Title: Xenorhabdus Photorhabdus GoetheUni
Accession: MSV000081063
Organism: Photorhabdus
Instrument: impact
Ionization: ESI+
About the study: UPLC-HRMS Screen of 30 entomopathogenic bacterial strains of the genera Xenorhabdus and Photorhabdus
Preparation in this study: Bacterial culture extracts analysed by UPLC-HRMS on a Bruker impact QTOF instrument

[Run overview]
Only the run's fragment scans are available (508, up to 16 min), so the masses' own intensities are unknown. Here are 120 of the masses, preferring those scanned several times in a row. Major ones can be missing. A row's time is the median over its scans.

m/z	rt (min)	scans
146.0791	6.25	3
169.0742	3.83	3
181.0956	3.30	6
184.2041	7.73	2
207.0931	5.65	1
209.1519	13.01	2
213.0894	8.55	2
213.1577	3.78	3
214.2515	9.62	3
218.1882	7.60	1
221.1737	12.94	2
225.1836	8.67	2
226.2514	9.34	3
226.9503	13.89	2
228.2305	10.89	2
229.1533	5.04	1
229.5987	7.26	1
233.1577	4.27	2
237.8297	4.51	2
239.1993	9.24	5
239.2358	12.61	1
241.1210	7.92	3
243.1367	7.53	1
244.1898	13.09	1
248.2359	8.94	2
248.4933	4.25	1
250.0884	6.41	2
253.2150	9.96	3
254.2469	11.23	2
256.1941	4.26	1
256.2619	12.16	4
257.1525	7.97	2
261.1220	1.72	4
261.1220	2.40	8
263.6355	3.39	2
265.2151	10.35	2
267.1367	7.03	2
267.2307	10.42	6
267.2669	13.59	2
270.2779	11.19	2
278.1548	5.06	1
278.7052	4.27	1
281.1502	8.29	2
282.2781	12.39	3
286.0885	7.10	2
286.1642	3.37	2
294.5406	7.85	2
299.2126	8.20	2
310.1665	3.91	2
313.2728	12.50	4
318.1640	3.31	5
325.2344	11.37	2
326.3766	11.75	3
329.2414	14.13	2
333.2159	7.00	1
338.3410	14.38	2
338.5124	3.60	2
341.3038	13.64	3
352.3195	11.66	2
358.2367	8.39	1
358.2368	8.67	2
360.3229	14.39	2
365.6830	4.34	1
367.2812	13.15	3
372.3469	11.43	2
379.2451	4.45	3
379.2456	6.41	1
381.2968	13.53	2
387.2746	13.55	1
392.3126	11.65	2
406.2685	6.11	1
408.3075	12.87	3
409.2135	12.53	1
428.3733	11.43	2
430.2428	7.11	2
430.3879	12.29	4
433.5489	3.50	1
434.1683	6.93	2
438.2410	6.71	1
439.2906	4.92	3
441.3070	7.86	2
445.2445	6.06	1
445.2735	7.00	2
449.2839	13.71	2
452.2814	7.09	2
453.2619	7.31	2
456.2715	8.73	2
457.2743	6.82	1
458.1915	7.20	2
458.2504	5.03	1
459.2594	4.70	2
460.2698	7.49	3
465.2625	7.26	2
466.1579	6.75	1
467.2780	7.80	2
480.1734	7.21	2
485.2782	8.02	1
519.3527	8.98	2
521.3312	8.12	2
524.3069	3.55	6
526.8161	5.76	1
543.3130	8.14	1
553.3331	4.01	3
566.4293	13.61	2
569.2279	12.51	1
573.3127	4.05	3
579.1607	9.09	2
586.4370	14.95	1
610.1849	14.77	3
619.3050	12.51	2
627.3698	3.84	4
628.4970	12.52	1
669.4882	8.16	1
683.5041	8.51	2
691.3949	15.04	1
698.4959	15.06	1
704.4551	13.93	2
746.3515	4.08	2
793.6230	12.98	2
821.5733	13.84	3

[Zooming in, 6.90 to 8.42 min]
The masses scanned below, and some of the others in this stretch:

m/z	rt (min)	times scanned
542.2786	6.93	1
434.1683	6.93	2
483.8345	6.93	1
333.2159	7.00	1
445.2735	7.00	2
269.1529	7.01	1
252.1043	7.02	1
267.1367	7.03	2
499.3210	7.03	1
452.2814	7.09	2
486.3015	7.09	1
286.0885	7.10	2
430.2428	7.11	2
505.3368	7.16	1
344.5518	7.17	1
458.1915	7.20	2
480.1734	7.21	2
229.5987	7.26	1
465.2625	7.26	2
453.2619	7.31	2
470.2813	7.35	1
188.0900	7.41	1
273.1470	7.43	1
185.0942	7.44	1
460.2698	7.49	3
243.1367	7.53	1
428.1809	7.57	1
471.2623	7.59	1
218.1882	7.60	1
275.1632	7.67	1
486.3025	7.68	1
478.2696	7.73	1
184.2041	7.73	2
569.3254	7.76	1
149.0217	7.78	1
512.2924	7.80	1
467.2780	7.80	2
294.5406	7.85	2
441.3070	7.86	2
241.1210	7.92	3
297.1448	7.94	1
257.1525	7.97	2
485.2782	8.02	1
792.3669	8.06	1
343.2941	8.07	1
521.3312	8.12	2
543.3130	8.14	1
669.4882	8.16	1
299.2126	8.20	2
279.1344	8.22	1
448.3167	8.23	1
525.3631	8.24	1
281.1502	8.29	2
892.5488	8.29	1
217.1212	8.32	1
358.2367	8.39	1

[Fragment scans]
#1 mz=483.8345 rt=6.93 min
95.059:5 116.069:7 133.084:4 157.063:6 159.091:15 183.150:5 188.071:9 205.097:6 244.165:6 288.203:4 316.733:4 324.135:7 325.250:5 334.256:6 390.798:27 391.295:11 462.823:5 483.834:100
By mass alone: 116.069 C5H10NO2+.

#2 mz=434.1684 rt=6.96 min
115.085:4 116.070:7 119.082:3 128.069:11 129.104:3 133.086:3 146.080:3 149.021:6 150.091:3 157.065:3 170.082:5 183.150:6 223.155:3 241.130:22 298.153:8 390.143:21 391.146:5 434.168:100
Tentative composition C22H25N3NaO5+. This ion alone may not settle the call.
Peaks:
  434.168 C22H25N3NaO5+ (precursor)
  157.065 C11H9O+
  150.091 C9H12NO+
  146.080 C6H12NO3+
  128.069 C6H10NO2+
  116.070 C5H10NO2+
  115.085 C5H11N2O+

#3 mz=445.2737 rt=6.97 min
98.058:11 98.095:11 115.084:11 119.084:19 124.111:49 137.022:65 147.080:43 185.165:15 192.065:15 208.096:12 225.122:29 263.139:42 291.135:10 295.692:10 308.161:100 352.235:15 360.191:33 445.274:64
By mass alone: 115.084 C5H11N2O+, 98.095 C6H12N+.

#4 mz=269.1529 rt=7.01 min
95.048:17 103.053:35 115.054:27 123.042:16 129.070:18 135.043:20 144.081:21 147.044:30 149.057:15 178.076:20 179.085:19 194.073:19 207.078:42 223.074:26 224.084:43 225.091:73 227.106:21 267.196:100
Losses from the precursor: C3H6 to 227.106.

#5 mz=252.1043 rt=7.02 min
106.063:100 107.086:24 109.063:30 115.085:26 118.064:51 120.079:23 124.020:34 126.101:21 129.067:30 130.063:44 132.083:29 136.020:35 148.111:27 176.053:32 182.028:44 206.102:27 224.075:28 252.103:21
By mass alone: 115.085 C5H11N2O+, 107.086 C8H11+.

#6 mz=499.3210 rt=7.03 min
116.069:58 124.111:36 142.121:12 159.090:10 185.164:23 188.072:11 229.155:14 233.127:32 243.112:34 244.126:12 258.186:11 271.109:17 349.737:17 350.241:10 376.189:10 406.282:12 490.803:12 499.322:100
By mass alone: 116.069 C5H10NO2+.

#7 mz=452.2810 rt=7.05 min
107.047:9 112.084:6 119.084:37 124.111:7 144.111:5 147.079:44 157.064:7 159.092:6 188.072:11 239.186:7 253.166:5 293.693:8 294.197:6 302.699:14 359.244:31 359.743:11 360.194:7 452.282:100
Not annotated.

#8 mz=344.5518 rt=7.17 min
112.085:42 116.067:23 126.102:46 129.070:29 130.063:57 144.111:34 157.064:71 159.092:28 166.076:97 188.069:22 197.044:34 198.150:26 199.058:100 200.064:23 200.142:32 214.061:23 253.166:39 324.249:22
No annotation.

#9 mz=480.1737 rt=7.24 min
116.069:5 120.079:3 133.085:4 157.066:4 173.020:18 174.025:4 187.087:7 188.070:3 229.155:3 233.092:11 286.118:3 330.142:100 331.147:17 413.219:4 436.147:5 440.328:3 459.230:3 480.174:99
Likely formula C23H27N3O7 ([M+Na]+, ion C23H27N3NaO7+). This ion alone may not settle the call.
Peaks:
  480.174 C23H27N3NaO7+ (precursor)
  187.087 C11H11N2O+
  116.069 C5H10NO2+

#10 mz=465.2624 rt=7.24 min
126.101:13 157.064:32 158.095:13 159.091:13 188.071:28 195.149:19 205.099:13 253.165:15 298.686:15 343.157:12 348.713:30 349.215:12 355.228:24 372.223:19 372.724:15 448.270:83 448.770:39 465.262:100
Unassigned.

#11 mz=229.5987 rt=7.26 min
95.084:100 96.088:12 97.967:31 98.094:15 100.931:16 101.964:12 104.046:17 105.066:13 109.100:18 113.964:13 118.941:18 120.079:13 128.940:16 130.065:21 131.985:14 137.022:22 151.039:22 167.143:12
Unknown.

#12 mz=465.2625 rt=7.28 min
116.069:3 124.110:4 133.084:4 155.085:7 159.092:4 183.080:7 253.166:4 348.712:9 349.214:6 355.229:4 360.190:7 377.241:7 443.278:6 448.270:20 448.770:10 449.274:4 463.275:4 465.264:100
By mass alone: 155.085 C12H11+, 116.069 C5H10NO2+.

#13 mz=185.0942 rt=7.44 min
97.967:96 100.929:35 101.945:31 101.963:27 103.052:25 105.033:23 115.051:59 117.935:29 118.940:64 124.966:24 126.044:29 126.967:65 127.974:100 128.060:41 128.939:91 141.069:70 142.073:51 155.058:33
Tentative composition C13H13O+. A better scan would help confirm this. Much of the strong signal is not assigned to this ion.

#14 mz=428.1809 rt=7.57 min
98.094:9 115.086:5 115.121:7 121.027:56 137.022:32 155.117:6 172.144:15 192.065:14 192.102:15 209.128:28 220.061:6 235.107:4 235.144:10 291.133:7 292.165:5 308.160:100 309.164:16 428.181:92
Likely formula C22H25N3O6 ([M+H]+, ion C22H26N3O6+).
Chance of each structure for C22H25N3O6 [M+H]+:
  CC1OC(c2cccc(O)c2O)=NC1C(=O)NCCCCNC(=O)c1ccccc1O (in silico) 20%
  none of these 80%
Peaks:
  428.181 C22H26N3O6+ (precursor)
  192.102 C11H14NO2+
  192.065 C10H10NO3+
  155.117 C8H15N2O+
  137.022 C7H5O3+
  121.027 C7H5O2+
  115.121 C6H15N2+
  115.086 C5H11N2O+
  98.094 C6H12N+

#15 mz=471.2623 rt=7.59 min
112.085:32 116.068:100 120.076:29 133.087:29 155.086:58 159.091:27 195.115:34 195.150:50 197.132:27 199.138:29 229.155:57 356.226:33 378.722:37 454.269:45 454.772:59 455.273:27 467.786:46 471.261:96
By mass alone: 116.068 C5H10NO2+.

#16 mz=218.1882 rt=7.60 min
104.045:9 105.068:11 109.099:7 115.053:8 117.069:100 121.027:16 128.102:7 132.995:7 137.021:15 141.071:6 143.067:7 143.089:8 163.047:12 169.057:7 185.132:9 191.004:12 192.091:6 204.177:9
Tentative composition C15H24N+.
Peaks:
  117.069 C9H9+
  115.053 C9H7+
  109.099 C8H13+
  105.068 C8H9+

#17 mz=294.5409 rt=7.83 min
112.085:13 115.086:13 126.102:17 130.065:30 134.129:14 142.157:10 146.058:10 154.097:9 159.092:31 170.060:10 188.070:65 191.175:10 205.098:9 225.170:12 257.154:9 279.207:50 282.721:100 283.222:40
Unknown.

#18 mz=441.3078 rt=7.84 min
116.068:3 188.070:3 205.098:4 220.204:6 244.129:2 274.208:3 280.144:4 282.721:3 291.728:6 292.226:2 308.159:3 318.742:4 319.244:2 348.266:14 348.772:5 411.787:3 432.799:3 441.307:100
Unknown.

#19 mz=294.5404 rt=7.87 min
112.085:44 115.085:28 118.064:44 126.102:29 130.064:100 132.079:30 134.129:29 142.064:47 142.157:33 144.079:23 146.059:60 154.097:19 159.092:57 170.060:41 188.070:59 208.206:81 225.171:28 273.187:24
Unknown.

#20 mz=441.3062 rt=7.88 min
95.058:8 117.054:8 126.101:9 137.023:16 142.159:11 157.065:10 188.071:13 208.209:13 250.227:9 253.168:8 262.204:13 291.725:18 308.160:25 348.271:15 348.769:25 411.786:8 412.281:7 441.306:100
By mass alone: 142.159 C9H20N+.

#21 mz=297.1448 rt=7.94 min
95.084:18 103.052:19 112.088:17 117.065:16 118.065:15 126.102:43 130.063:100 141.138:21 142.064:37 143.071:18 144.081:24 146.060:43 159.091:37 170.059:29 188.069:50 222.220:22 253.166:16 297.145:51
Ion formula C17H22NaO3+; adduct and structure open. This ion alone may not settle the call.

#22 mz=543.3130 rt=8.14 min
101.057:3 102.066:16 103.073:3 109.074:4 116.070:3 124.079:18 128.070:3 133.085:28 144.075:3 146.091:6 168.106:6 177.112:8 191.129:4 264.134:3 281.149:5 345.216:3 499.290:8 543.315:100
Tentatively Glidobactin A, CCCCCCCC=CCCC(=O)N=C(C(=O)NC1CC(O)CCNC(=O)C=CC(C)NC1=O)C(C)O or a related isomer (C27H44N4O6, [M+Na]+). This ion alone may not settle the call.
Peaks:
  543.315 C27H44N4NaO6+ (precursor)
  128.070 C6H10NO2+
  116.070 C5H10NO2+
  109.074 C6H9N2+
  102.066 C3H8N3O+

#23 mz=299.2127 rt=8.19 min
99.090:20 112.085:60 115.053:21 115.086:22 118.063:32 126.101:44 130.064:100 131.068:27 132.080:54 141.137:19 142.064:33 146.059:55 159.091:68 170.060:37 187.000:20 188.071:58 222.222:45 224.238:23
By mass alone: 141.137 C8H17N2+, 115.086 C5H11N2O+, 99.090 C5H11N2+.

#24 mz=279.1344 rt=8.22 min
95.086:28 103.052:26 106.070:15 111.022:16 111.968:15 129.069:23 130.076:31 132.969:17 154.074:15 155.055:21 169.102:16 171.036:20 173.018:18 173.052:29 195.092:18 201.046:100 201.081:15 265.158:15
By mass alone: 129.069 C10H9+, 95.086 C7H11+.

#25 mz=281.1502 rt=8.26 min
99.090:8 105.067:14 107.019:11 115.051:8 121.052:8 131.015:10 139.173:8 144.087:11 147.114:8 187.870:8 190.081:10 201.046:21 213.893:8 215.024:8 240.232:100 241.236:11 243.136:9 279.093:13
By mass alone: 99.090 C5H11N2+.

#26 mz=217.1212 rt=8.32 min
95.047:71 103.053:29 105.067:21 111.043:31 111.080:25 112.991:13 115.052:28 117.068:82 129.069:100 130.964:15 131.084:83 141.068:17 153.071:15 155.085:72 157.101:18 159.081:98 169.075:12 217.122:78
Tentative composition C14H17O2+.
Chance of each structure for C14H16O2 [M+H]+:
  Acylfulvene, CC1=CC2=C(C)C3(CC3)C(C)(O)C(=O)C2=C1 14%
  none of these 86%
Peaks:
  217.122 C14H17O2+ (precursor)
  157.101 C12H13+ (C2H4O2 lost)
  155.085 C12H11+ (C2H6O2 lost)
  141.068 C11H9+ (C3H8O2 lost)
  131.084 C10H11+ (C4H6O2 lost)
  129.069 C10H9+ (C4H8O2 lost)
  117.068 C9H9+
  115.052 C9H7+
  111.080 C7H11O+
  111.043 C6H7O2+
  105.067 C8H9+
  103.053 C8H7+
  95.047 C6H7O+

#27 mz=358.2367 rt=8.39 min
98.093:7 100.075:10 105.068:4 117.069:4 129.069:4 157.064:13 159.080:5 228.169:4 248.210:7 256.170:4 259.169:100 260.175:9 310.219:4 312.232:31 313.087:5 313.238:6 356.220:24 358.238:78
Tentative composition C22H32NO3+.
Peaks:
  358.238 C22H32NO3+ (precursor)
  312.232 C21H30NO+ (CH2O2 lost)
  259.169 C17H23O2+ (C5H9NO lost)
  256.170 C17H22NO+
  159.080 C11H11O+
  157.064 C11H9O+
  129.069 C10H9+
  117.069 C9H9+
  100.075 C5H10NO+

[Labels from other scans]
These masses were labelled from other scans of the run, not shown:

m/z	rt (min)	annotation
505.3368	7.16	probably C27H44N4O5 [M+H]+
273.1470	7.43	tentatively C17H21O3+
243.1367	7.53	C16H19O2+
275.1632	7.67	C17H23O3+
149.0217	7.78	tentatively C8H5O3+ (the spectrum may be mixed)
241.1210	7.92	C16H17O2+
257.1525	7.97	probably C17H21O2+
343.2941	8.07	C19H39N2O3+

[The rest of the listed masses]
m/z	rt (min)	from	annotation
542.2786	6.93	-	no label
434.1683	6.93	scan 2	tentatively C22H25N3NaO5+
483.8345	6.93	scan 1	no label
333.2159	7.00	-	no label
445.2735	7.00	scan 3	no label
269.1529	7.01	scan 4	no label
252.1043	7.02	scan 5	no label
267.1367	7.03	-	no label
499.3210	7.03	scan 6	no label
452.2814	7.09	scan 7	no label
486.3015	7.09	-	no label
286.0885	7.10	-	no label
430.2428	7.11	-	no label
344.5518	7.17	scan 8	no label
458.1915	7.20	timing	probably [M+H]+ of the molecule that gives 480.1734 (C23H27N3O7)
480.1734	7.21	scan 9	probably C23H27N3O7 [M+Na]+
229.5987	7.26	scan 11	no label
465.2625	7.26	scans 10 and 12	no label
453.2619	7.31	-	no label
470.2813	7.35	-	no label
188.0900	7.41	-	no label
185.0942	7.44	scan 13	tentatively C13H13O+ (the spectrum may be mixed)
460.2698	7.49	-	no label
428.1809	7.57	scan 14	probably C22H25N3O6 [M+H]+
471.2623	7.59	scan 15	no label
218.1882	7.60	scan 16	tentatively C15H24N+
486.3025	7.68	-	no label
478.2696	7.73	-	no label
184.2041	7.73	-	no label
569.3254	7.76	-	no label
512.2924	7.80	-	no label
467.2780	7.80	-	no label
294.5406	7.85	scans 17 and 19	no label
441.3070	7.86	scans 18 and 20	no label
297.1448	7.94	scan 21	probably C17H22NaO3+
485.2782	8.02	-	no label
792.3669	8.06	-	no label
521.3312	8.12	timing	probably [M+H]+ of the molecule that gives 543.3130 (tentatively Glidobactin A or an isomer)
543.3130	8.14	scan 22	tentatively Glidobactin A or an isomer, C27H44N4O6 [M+Na]+
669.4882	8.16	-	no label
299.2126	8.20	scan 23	no label
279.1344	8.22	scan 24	no label
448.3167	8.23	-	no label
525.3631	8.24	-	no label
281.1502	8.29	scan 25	no label
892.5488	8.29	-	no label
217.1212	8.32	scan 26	tentatively C14H17O2+
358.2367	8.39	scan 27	tentatively C22H32NO3+

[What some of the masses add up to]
- At 7.21 min, 2 masses probably come from one molecule, C23H27N3O7: 480.1734 [M+Na]+ and 458.1915 [M+H]+.
- At 8.14 min, 2 masses probably come from one molecule, tentatively Glidobactin A or an isomer (C27H44N4O6): 543.3130 [M+Na]+ and 521.3312 [M+H]+.